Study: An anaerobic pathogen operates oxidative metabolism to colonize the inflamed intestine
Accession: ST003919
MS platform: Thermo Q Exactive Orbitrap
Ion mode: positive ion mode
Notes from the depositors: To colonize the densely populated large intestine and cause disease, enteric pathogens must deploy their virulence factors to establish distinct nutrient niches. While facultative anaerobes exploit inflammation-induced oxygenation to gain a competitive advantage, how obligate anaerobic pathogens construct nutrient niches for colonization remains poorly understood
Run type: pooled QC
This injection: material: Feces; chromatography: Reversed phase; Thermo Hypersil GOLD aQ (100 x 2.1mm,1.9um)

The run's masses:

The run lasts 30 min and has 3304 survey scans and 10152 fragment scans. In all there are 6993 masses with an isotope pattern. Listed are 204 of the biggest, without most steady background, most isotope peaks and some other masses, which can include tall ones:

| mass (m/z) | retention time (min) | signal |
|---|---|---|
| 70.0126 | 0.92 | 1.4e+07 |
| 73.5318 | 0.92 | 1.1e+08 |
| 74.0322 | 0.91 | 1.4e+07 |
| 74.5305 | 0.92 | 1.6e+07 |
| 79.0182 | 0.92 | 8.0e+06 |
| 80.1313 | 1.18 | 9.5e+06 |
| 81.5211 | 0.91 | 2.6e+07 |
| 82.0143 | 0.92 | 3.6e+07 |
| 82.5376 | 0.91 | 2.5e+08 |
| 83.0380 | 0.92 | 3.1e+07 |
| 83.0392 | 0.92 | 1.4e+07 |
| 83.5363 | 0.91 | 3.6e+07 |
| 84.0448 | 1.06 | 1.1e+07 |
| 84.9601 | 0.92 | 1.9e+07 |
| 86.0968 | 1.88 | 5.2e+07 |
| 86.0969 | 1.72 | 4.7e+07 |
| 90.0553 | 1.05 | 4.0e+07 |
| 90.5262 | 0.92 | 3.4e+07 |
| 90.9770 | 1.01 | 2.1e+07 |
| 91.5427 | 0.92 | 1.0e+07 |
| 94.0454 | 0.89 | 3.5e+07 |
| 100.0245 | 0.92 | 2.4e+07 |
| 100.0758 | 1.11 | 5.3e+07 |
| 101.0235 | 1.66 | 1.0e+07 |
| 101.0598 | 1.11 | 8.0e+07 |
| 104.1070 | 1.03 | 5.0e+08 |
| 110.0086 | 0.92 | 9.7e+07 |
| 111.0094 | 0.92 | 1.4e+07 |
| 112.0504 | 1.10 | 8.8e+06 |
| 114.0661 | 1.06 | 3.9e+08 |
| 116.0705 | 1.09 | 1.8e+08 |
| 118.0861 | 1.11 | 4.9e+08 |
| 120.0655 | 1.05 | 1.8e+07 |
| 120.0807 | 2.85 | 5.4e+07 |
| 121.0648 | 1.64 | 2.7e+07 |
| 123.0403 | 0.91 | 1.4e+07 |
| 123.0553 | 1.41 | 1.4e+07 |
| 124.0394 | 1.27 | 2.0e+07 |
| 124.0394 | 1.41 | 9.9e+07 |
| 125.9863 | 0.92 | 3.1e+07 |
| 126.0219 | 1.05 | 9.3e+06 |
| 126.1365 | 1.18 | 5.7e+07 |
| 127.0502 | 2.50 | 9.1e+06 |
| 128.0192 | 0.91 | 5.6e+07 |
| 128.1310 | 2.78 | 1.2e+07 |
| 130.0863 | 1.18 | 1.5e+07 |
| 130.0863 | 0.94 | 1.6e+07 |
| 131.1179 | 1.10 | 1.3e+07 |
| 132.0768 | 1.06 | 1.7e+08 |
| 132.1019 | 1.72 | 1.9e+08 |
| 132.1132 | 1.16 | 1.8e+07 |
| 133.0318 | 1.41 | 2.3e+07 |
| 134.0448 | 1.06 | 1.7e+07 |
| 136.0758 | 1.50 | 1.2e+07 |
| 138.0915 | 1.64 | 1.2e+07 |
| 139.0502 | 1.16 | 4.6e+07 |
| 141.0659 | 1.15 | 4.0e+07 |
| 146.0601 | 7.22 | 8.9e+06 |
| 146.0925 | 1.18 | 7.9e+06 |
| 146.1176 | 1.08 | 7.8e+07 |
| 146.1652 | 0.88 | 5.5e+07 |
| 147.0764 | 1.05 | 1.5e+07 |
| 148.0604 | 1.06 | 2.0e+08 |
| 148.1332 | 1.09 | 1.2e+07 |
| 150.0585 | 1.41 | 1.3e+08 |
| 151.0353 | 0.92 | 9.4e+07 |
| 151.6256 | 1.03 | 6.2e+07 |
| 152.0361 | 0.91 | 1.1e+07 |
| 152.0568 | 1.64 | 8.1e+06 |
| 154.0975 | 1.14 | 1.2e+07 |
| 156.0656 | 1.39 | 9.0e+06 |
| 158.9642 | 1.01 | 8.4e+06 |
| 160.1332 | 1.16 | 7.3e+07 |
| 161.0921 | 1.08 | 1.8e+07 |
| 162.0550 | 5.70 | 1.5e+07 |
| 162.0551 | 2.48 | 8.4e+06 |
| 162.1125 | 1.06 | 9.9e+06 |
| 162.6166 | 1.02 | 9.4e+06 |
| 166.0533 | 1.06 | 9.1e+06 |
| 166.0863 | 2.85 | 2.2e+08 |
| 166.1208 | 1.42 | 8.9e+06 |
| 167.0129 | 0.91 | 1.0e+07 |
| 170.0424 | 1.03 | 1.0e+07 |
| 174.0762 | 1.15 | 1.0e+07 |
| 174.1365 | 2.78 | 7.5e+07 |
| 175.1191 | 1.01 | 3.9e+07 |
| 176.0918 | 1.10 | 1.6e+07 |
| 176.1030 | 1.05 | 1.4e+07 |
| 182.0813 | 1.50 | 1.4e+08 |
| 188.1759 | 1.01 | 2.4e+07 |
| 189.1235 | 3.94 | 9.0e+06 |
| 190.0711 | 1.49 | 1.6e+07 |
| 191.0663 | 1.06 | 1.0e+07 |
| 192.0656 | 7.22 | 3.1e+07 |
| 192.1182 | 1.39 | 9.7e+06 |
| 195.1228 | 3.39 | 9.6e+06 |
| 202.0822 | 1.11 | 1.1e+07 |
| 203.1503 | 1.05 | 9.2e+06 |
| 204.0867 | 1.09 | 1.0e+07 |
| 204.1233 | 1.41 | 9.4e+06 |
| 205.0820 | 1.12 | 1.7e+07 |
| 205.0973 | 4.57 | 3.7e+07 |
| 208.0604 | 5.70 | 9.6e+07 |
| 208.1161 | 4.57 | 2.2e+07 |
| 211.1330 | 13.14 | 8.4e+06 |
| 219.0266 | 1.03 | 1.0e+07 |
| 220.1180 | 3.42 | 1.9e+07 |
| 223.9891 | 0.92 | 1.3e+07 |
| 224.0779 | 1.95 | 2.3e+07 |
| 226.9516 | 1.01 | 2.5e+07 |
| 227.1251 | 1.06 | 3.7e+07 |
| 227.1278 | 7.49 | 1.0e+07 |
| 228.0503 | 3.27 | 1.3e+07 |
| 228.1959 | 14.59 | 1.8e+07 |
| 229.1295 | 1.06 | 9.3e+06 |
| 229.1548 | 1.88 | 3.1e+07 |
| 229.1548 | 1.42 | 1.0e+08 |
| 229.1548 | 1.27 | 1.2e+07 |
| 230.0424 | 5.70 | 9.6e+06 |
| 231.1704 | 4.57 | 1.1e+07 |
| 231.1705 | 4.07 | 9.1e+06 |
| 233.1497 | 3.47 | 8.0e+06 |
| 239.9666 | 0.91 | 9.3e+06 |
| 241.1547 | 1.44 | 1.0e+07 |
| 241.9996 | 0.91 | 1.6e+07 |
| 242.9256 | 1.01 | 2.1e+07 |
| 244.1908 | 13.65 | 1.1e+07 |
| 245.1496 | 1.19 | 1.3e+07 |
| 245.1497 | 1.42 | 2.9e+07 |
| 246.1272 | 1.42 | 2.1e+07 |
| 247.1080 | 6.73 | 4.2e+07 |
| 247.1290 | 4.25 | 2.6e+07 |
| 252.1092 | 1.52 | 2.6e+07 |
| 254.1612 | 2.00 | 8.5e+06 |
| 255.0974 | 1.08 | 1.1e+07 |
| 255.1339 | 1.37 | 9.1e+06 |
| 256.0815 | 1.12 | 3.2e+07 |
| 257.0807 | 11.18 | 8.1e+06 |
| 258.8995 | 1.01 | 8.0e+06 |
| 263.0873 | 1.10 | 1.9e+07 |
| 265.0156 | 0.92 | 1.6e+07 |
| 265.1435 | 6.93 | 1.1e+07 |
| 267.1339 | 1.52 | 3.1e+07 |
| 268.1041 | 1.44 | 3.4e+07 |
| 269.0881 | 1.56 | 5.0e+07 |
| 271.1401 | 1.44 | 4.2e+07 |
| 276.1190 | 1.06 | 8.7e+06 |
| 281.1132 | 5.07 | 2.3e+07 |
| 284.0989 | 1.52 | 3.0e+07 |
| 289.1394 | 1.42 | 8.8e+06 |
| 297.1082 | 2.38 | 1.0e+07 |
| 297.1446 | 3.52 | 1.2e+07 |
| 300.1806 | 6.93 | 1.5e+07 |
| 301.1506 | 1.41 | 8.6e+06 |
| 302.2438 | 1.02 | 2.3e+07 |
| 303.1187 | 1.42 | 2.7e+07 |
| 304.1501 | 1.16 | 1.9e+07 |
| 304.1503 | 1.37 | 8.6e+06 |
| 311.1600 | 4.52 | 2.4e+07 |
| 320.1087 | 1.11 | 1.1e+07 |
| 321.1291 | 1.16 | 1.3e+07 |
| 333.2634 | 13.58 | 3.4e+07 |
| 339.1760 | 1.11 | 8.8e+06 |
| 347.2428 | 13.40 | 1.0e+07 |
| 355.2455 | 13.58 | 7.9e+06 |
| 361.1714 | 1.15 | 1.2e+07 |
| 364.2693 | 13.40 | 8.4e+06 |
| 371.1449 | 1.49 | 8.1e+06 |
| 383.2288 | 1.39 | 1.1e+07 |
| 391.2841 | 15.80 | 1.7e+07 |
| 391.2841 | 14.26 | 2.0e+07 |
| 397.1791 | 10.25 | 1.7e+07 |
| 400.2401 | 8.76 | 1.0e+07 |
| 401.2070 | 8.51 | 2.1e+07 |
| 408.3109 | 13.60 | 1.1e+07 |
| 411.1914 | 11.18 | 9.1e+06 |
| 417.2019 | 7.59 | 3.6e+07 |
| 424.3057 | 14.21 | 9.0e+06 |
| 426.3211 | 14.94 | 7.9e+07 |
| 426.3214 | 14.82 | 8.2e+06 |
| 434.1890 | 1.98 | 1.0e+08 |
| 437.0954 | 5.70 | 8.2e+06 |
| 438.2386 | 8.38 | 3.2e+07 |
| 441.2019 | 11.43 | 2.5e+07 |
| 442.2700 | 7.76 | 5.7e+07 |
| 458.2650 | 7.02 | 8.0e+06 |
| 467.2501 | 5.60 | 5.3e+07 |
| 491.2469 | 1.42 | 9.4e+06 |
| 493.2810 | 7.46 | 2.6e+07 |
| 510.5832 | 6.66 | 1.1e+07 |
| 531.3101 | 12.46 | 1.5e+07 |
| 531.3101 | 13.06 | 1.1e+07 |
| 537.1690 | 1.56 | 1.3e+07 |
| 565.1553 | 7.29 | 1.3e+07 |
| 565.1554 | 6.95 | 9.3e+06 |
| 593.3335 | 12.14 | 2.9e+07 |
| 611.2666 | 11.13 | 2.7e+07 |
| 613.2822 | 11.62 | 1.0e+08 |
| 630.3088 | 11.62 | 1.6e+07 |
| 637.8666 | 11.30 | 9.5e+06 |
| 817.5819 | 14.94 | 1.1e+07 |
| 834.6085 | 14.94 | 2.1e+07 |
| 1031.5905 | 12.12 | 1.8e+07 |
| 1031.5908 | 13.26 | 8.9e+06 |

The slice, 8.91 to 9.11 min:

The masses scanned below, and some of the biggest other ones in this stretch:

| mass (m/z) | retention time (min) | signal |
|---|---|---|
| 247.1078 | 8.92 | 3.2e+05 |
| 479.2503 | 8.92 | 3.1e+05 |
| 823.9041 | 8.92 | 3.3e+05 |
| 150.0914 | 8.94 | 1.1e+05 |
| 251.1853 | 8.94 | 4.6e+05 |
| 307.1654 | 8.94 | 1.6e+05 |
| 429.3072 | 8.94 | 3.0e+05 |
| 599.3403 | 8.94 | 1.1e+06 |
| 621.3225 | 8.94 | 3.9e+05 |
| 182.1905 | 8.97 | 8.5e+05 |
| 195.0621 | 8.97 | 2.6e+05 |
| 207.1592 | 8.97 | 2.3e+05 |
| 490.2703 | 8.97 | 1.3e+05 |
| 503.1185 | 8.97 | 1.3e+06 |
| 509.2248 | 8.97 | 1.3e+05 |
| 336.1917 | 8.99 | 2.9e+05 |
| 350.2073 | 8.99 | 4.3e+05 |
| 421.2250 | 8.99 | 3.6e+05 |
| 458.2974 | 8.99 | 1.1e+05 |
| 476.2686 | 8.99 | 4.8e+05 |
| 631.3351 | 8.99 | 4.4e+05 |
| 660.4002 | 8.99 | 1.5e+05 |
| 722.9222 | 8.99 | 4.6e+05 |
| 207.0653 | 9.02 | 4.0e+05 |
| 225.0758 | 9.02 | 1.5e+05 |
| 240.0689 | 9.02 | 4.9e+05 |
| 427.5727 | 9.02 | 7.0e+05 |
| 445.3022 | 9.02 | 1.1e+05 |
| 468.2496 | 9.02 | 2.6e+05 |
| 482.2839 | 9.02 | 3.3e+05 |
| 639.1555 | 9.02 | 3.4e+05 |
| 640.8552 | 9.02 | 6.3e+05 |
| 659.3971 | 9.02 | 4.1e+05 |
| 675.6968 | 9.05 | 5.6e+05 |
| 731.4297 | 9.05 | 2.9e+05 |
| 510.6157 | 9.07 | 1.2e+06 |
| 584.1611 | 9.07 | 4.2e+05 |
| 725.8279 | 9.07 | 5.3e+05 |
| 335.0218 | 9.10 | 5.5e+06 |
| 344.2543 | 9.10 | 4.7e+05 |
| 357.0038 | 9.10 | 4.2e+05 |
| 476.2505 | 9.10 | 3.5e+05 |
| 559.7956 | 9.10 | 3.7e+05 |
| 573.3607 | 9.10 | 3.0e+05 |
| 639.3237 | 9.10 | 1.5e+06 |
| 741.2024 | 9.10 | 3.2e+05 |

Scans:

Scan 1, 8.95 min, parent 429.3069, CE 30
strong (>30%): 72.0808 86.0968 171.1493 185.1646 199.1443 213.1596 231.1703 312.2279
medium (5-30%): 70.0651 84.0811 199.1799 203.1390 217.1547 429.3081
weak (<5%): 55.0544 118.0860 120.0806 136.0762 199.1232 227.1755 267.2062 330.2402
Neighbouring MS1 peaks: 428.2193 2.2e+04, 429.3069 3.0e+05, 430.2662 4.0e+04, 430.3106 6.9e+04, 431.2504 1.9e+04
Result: Likely formula C21H40N4O5 ([M+H]+, ion C21H41N4O5+).
Structure candidates for C21H40N4O5 [M+H]+, most likely first: CC(C)CC(NC(=O)C(NC(=O)C(N)C(C)C)C(C)C)C(=O)NC(C(=O)O)C(C)C (in silico), p=0.09 | CCC(C)C(NC(=O)C(NC(=O)C(N)C(C)C)C(C)C)C(=O)NC(C(=O)O)C(C)C (in silico), p=0.03 | none of these, p=0.88
Fragment ions: m/z 429.3081 C21H41N4O5+ precursor | m/z 312.2279 C16H30N3O3+ | m/z 267.2062 C15H27N2O2+ | m/z 231.1703 C11H23N2O3+ | m/z 217.1547 C10H21N2O3+ | m/z 213.1596 C11H21N2O2+ | m/z 203.1390 C9H19N2O3+ | m/z 199.1799 C11H23N2O+ | m/z 199.1443 C10H19N2O2+ | m/z 185.1646 C10H21N2O+ | m/z 171.1493 C9H19N2O+ | m/z 120.0806 C8H10N+ | m/z 118.0860 C5H12NO2+ | m/z 86.0968 C5H12N+ | m/z 84.0811 C5H10N+ | m/z 72.0808 C4H10N+ | m/z 70.0651 C4H8N+

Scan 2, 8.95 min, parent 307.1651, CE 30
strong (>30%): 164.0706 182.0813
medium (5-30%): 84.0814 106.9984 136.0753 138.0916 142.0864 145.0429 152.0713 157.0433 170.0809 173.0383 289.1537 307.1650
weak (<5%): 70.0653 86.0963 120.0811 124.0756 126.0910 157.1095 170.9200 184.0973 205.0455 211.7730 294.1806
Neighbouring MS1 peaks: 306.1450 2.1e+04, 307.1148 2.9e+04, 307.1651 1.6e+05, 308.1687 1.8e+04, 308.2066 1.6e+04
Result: Composition C16H23N2O4+; not identified further.
Fragment ions: m/z 307.1650 C16H23N2O4+ precursor | m/z 182.0813 C9H12NO3+ | m/z 170.0809 C8H12NO3+ | m/z 164.0706 C9H10NO2+ | m/z 152.0713 C8H10NO2+ | m/z 142.0864 C7H12NO2+ | m/z 138.0916 C8H12NO+ | m/z 136.0753 C8H10NO+ | m/z 124.0756 C7H10NO+ | m/z 84.0814 C5H10N+

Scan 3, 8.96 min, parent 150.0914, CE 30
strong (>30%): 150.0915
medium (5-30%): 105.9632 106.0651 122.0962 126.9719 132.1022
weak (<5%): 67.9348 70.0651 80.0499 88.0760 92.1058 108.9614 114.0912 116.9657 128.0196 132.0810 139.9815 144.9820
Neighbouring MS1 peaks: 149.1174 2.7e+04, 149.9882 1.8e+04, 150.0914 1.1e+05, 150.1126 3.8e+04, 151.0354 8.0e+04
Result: Best ion formula, uncertain: C9H12NO+.

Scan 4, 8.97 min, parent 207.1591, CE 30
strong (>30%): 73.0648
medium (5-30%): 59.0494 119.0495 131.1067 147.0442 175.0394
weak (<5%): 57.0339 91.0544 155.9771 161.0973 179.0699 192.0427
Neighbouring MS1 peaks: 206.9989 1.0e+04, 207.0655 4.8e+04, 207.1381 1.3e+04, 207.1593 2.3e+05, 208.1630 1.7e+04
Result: Likely formula C10H22O4 ([M+H]+, ion C10H23O4+). Likely class: Organooxygen compounds.
Structure candidates for C10H22O4 [M+H]+, most likely first: COCC(C)OCC(C)OCC(C)O, p=0.22 | 2-[2-(2-methoxypropoxy)propoxy]propan-1-ol, COC(C)COC(C)COC(C)CO, p=0.07 | 3-[3-(3-methoxypropoxy)propoxy]propan-1-ol, COCCCOCCCOCCCO, p=0.05 | none of these, p=0.66
Fragment ions: m/z 131.1067 C7H15O2+ (C3H8O2 lost) | m/z 73.0648 C4H9O+ | m/z 59.0494 C3H7O+

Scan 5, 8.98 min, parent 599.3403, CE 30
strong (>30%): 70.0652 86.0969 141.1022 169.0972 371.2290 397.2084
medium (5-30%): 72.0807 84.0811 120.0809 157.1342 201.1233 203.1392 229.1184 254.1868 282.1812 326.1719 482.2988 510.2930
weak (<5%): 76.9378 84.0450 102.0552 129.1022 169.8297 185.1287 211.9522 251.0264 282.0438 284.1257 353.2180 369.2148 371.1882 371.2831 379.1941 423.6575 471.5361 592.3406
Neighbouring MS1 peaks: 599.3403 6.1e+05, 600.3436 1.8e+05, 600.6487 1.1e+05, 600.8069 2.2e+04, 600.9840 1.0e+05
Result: Likely formula C27H46N6O9 ([M+H]+, ion C27H47N6O9+). Likely class: Polypeptides.
Fragment ions: m/z 510.2930 C24H40N5O7+ (C3H7NO2 lost) | m/z 482.2988 C23H40N5O6+ | m/z 397.2084 C18H29N4O6+ | m/z 326.1719 C15H24N3O5+ | m/z 282.1812 C14H24N3O3+ | m/z 254.1868 C13H24N3O2+ | m/z 229.1184 C10H17N2O4+ | m/z 203.1392 C9H19N2O3+ | m/z 201.1233 C9H17N2O3+ | m/z 185.1287 C9H17N2O2+ | m/z 169.0972 C8H13N2O2+ | m/z 157.1342 C8H17N2O+ | m/z 141.1022 C7H13N2O+ | m/z 129.1022 C6H13N2O+ | m/z 120.0809 C8H10N+ | m/z 86.0969 C5H12N+ | m/z 84.0811 C5H10N+ | m/z 72.0807 C4H10N+ | m/z 70.0652 C4H8N+

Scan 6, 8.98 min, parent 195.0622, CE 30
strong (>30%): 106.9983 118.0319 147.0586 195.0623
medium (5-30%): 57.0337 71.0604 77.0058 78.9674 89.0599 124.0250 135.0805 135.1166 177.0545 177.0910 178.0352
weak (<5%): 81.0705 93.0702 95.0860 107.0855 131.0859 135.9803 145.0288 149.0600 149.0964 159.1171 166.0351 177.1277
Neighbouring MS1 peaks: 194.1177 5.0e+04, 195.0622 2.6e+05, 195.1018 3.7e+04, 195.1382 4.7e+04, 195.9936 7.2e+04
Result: Likely formula C6H14N2OS2 ([M+H]+, ion C6H15N2OS2+).
Fragment ions: m/z 195.0623 C6H15N2OS2+ precursor | m/z 178.0352 C6H12NOS2+ (NH3 lost) | m/z 147.0586 C5H11N2OS+ (CH4S lost) | m/z 124.0250 C3H10NS2+ (C3H5NO lost) | m/z 118.0319 C4H8NOS+ (C2H7NS lost) | m/z 106.9983 C3H7S2+ (C3H8N2O lost) | m/z 81.0705 C6H9+ | m/z 78.9674 CH3S2+ | m/z 77.0058 C2H5OS+ | m/z 71.0604 C3H7N2+ | m/z 57.0337 C3H5O+

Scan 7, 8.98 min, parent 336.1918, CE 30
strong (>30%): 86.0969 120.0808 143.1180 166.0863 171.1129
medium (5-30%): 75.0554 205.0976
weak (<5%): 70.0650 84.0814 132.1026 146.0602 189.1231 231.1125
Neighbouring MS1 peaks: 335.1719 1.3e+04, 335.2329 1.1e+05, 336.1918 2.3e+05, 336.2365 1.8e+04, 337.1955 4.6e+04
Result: Likely formula C17H25N3O4 ([M+H]+, ion C17H26N3O4+).
Structure candidates for C17H25N3O4 [M+H]+, most likely first: Gly-Leu-Phe, CC(C)CC(NC(=O)CN)C(=O)NC(Cc1ccccc1)C(=O)O, p=0.20 | Leu-Gly-Phe, CC(C)CC(N)C(=O)NCC(=O)NC(Cc1ccccc1)C(=O)O, p=0.05 | Val-Ala-Phe, CC(NC(=O)C(N)C(C)C)C(=O)NC(Cc1ccccc1)C(=O)O, p=0.04 | none of these, p=0.71
Fragment ions: m/z 205.0976 C11H13N2O2+ | m/z 171.1129 C8H15N2O2+ | m/z 166.0863 C9H12NO2+ | m/z 143.1180 C7H15N2O+ | m/z 120.0808 C8H10N+ | m/z 86.0969 C5H12N+ | m/z 75.0554 C2H7N2O+

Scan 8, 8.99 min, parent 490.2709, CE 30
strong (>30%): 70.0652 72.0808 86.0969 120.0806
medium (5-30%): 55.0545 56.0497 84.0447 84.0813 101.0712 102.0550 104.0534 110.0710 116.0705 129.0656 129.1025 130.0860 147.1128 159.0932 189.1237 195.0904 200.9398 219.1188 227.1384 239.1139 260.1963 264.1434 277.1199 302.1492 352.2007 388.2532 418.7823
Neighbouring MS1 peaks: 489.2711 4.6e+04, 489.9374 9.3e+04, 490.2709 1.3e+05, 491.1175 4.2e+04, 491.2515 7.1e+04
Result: Small ions: 147.1128 C6H15N2O2+, 130.0860 C6H12NO2+, 129.1025 C6H13N2O+, 129.0656 C5H9N2O2+, 120.0806 C8H10N+, 116.0705 C5H10NO2+, 110.0710 C5H8N3+, 102.0550 C4H8NO2+, 101.0712 C4H9N2O+, 86.0969 C5H12N+, 84.0813 C5H10N+, 84.0447 C4H6NO+, 72.0808 C4H10N+, 70.0652 C4H8N+, 56.0497 C3H6N+, 55.0545 C4H7+. The spectrum may be mixed.

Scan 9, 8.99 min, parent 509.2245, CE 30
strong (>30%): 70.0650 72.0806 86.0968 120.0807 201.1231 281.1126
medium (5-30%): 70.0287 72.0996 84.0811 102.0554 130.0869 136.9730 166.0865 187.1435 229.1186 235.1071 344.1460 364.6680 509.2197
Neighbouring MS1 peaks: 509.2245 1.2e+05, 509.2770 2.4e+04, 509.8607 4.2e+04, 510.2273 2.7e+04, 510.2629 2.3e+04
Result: Likely formula C23H32N4O9 ([M+H]+, ion C23H33N4O9+). Likely class: Polypeptides.
Fragment ions: m/z 509.2197 C23H33N4O9+ precursor | m/z 344.1460 C14H22N3O7+ | m/z 281.1126 C13H17N2O5+ | m/z 235.1071 C12H15N2O3+ | m/z 229.1186 C10H17N2O4+ | m/z 201.1231 C9H17N2O3+ | m/z 187.1435 C9H19N2O2+ | m/z 166.0865 C9H12NO2+ | m/z 130.0869 C6H12NO2+ | m/z 120.0807 C8H10N+ | m/z 102.0554 C4H8NO2+ | m/z 86.0968 C5H12N+ | m/z 84.0811 C5H10N+ | m/z 72.0806 C4H10N+ | m/z 70.0650 C4H8N+ | m/z 70.0287 C3H4NO+

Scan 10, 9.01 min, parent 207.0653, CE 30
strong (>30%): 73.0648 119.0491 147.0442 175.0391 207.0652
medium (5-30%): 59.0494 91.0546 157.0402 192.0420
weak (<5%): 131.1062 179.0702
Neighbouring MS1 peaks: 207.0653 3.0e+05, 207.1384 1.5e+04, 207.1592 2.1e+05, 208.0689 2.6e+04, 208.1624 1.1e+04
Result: Composition C11H11O4+; not identified further.
Fragment ions: m/z 207.0652 C11H11O4+ precursor | m/z 192.0420 C10H8O4+• | m/z 179.0702 C10H11O3+ (CO lost) | m/z 175.0391 C10H7O3+ (CH4O lost) | m/z 147.0442 C9H7O2+ (C2H4O2 lost) | m/z 119.0491 C8H7O+ (C3H4O3 lost) | m/z 91.0546 C7H7+ | m/z 59.0494 C3H7O+

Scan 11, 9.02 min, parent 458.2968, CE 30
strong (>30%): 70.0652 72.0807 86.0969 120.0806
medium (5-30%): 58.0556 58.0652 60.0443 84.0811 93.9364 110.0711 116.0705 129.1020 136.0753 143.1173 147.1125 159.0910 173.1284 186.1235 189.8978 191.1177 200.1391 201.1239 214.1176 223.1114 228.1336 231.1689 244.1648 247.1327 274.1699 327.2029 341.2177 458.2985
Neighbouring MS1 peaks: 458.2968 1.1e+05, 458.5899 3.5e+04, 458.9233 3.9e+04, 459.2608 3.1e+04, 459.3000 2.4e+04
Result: Likely formula C21H39N5O6 ([M+H]+, ion C21H40N5O6+).
Fragment ions: m/z 458.2985 C21H40N5O6+ precursor | m/z 341.2177 C16H29N4O4+ | m/z 327.2029 C15H27N4O4+ | m/z 247.1327 C15H19O3+ | m/z 244.1648 C11H22N3O3+ | m/z 228.1336 C10H18N3O3+ | m/z 223.1114 C16H15O+ | m/z 201.1239 C9H17N2O3+ | m/z 200.1391 C9H18N3O2+ | m/z 191.1177 C11H15N2O+ | m/z 186.1235 C8H16N3O2+ | m/z 173.1284 C8H17N2O2+ | m/z 159.0910 C10H11N2+ | m/z 147.1125 C6H15N2O2+ | m/z 143.1173 C7H15N2O+ | m/z 136.0753 C8H10NO+ | m/z 129.1020 C6H13N2O+ | m/z 120.0806 C8H10N+ | m/z 116.0705 C5H10NO2+ | m/z 110.0711 C5H8N3+ | m/z 86.0969 C5H12N+ | m/z 84.0811 C5H10N+ | m/z 72.0807 C4H10N+ | m/z 70.0652 C4H8N+ | m/z 60.0443 C2H6NO+ | m/z 58.0652 C3H8N+

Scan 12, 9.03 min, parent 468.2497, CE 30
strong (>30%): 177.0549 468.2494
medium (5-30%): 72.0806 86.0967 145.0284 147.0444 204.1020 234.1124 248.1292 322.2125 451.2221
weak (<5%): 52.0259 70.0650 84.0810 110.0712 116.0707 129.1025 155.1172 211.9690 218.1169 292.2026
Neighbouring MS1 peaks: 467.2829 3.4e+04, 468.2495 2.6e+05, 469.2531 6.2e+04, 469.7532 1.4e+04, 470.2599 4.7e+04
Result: Composition C26H34N3O5+; not identified further.
Fragment ions: m/z 468.2494 C26H34N3O5+ precursor | m/z 451.2221 C26H31N2O5+ (NH3 lost) | m/z 322.2125 C17H28N3O3+ | m/z 292.2026 C16H26N3O2+ | m/z 248.1292 C14H18NO3+ | m/z 234.1124 C13H16NO3+ | m/z 218.1169 C13H16NO2+ | m/z 204.1020 C12H14NO2+ | m/z 177.0549 C10H9O3+ | m/z 155.1172 C8H15N2O+ | m/z 147.0444 C9H7O2+ | m/z 145.0284 C9H5O2+ | m/z 129.1025 C6H13N2O+ | m/z 116.0707 C5H10NO2+ | m/z 110.0712 C5H8N3+ | m/z 86.0967 C5H12N+ | m/z 84.0810 C5H10N+ | m/z 72.0806 C4H10N+ | m/z 70.0650 C4H8N+

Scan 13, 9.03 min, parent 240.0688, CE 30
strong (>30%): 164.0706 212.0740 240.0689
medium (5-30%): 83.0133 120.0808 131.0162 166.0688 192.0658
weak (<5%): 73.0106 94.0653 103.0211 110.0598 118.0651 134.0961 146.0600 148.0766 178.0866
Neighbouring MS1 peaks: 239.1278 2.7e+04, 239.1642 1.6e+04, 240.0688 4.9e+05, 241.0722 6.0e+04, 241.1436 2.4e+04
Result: Best ion formula, uncertain: C11H14NO3S+.
Structure candidates for C11H13NO3S [M+H]+, most likely first: CSCCC1C(=O)OCc2ccc(C=O)n21, p=0.10 | none of these, p=0.90
Fragment ions: m/z 240.0689 C11H14NO3S+ precursor | m/z 212.0740 C10H14NO2S+ (CO lost) | m/z 192.0658 C10H10NO3+ (CH4S lost) | m/z 178.0866 C10H12NO2+ (CH2OS lost) | m/z 166.0688 C9H12NS+ (C2H2O3 lost) | m/z 164.0706 C9H10NO2+ (C2H4OS lost) | m/z 131.0162 C5H7O2S+ | m/z 120.0808 C8H10N+ | m/z 83.0133 C4H3O2+

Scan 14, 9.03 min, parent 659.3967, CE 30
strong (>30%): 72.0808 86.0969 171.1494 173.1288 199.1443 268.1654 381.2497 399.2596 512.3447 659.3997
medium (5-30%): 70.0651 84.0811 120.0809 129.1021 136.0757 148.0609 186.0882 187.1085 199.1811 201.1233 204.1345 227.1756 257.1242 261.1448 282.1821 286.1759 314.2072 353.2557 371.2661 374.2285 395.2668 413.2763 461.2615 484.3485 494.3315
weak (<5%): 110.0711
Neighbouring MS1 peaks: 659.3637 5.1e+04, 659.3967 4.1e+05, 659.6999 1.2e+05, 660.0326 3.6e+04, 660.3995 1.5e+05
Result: Likely formula C30H54N6O10 ([M+H]+, ion C30H55N6O10+). Likely class: Carboxylic acids and derivatives.
Fragment ions: m/z 659.3997 C30H55N6O10+ precursor | m/z 461.2615 C20H37N4O8+ | m/z 413.2763 C20H37N4O5+ | m/z 374.2285 C17H32N3O6+ | m/z 371.2661 C18H35N4O4+ | m/z 353.2557 C18H33N4O3+ | m/z 314.2072 C15H28N3O4+ | m/z 286.1759 C13H24N3O4+ | m/z 282.1821 C14H24N3O3+ | m/z 268.1654 C13H22N3O3+ | m/z 261.1448 C11H21N2O5+ | m/z 227.1756 C12H23N2O2+ | m/z 204.1345 C8H18N3O3+ | m/z 201.1233 C9H17N2O3+ | m/z 199.1811 C11H23N2O+ | m/z 199.1443 C10H19N2O2+ | m/z 187.1085 C8H15N2O3+ | m/z 186.0882 C7H12N3O3+ | m/z 173.1288 C8H17N2O2+ | m/z 171.1494 C9H19N2O+ | m/z 136.0757 C8H10NO+ | m/z 129.1021 C6H13N2O+ | m/z 120.0809 C8H10N+ | m/z 110.0711 C5H8N3+ | m/z 86.0969 C5H12N+ | m/z 84.0811 C5H10N+ | m/z 72.0808 C4H10N+ | m/z 70.0651 C4H8N+

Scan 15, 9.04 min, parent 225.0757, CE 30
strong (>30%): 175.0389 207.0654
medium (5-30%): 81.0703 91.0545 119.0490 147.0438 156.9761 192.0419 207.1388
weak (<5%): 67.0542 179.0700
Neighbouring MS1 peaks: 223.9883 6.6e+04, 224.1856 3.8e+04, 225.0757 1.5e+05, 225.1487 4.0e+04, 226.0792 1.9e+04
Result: Neutral formula C11H12O5 ([M+H]+); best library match Sinapic acid, SMILES COc1cc(C=CC(=O)O)cc(OC)c1O. Belongs to Phenylpropanoids and polyketides > Cinnamic acids and derivatives.
Fragment ions: m/z 207.0654 C11H11O4+ (H2O lost) | m/z 192.0419 C10H8O4+• | m/z 179.0700 C10H11O3+ (CH2O2 lost) | m/z 175.0389 C10H7O3+ | m/z 147.0438 C9H7O2+ coumaroyl acylium | m/z 119.0490 C8H7O+ | m/z 91.0545 C7H7+ benzyl/tropylium

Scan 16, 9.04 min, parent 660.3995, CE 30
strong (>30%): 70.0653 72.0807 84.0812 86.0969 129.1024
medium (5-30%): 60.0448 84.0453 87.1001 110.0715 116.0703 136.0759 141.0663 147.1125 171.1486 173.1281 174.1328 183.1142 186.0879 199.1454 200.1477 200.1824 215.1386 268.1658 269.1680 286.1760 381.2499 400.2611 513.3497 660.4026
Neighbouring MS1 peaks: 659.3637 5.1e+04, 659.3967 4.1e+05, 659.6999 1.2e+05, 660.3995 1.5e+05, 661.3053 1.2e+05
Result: Likely formula C30H54N6O10 ([M+H]+, ion C30H55N6O10+). Likely class: Carboxylic acids and derivatives. What was isolated is the M+1 isotope of that ion.

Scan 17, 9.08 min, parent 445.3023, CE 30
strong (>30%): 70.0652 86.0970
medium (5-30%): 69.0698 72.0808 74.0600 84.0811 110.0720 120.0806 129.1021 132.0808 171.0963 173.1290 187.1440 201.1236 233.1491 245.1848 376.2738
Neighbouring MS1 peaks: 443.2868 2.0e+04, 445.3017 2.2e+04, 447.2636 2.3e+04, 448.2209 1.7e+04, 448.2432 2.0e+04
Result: Likely formula C21H40N4O6 ([M+H]+, ion C21H41N4O6+).
Fragment ions: m/z 233.1491 C10H21N2O4+ | m/z 201.1236 C9H17N2O3+ | m/z 187.1440 C9H19N2O2+ | m/z 173.1290 C8H17N2O2+ | m/z 132.0808 C9H10N+ | m/z 129.1021 C6H13N2O+ | m/z 120.0806 C8H10N+ | m/z 110.0720 C5H8N3+ | m/z 86.0970 C5H12N+ | m/z 84.0811 C5H10N+ | m/z 74.0600 C3H8NO+ | m/z 72.0808 C4H10N+ | m/z 70.0652 C4H8N+ | m/z 69.0698 C5H9+

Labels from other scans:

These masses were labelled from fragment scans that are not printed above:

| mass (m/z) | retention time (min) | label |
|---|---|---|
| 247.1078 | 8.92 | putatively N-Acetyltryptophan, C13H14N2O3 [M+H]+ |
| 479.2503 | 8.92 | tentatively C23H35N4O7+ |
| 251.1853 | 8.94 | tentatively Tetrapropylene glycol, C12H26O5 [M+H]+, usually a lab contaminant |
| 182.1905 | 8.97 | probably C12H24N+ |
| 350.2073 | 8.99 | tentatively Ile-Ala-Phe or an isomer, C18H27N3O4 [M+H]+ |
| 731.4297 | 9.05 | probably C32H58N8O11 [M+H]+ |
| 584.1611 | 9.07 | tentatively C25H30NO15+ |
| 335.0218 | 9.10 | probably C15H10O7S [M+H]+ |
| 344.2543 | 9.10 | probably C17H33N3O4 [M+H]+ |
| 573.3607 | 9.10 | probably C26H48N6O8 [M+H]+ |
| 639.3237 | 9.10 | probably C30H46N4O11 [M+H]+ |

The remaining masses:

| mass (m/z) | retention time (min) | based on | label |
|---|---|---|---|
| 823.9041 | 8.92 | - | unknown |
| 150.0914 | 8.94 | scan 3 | tentatively C9H12NO+ |
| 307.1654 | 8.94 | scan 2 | C16H23N2O4+ |
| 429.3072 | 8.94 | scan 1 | probably C21H40N4O5 [M+H]+ |
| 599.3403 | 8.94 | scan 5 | probably C27H46N6O9 [M+H]+ |
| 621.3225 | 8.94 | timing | probably [M+Na]+ of the molecule that gives 599.3403 (C27H46N6O9) |
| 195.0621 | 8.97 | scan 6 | probably C6H14N2OS2 [M+H]+ |
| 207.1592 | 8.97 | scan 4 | probably C10H22O4 [M+H]+ |
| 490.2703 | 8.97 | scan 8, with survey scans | probably an isotope peak of 489.9371 |
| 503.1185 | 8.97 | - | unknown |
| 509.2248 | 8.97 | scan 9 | probably C23H32N4O9 [M+H]+ |
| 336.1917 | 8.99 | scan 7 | probably C17H25N3O4 [M+H]+ |
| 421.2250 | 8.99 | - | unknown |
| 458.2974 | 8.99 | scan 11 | probably C21H39N5O6 [M+H]+ |
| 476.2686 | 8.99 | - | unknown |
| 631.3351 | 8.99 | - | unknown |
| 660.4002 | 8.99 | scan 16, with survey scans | probably an isotope peak of 659.3971 |
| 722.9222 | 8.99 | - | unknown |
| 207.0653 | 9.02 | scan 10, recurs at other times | C11H11O4+ (perhaps background, or a peak's tail) |
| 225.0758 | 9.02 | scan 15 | putatively Sinapic acid, C11H12O5 [M+H]+ |
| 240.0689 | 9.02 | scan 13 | tentatively C11H14NO3S+ |
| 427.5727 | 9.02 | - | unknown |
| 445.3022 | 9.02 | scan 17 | probably C21H40N4O6 [M+H]+ |
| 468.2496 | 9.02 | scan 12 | C26H34N3O5+ |
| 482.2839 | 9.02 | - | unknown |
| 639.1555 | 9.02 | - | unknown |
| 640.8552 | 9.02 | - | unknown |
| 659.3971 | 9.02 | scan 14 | probably C30H54N6O10 [M+H]+ |
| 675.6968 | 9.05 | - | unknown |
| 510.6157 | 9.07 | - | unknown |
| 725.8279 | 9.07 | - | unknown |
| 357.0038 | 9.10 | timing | probably [M+Na]+ of the molecule that gives 335.0218 (C15H10O7S) |
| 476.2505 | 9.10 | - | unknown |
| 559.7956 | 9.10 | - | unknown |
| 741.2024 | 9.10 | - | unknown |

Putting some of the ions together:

- At 8.94 min, 2 masses probably come from one molecule, C27H46N6O9: 599.3403 [M+H]+ and 621.3225 [M+Na]+.
- At 9.10 min, 2 masses probably come from one molecule, C15H10O7S: 335.0218 [M+H]+ and 357.0038 [M+Na]+.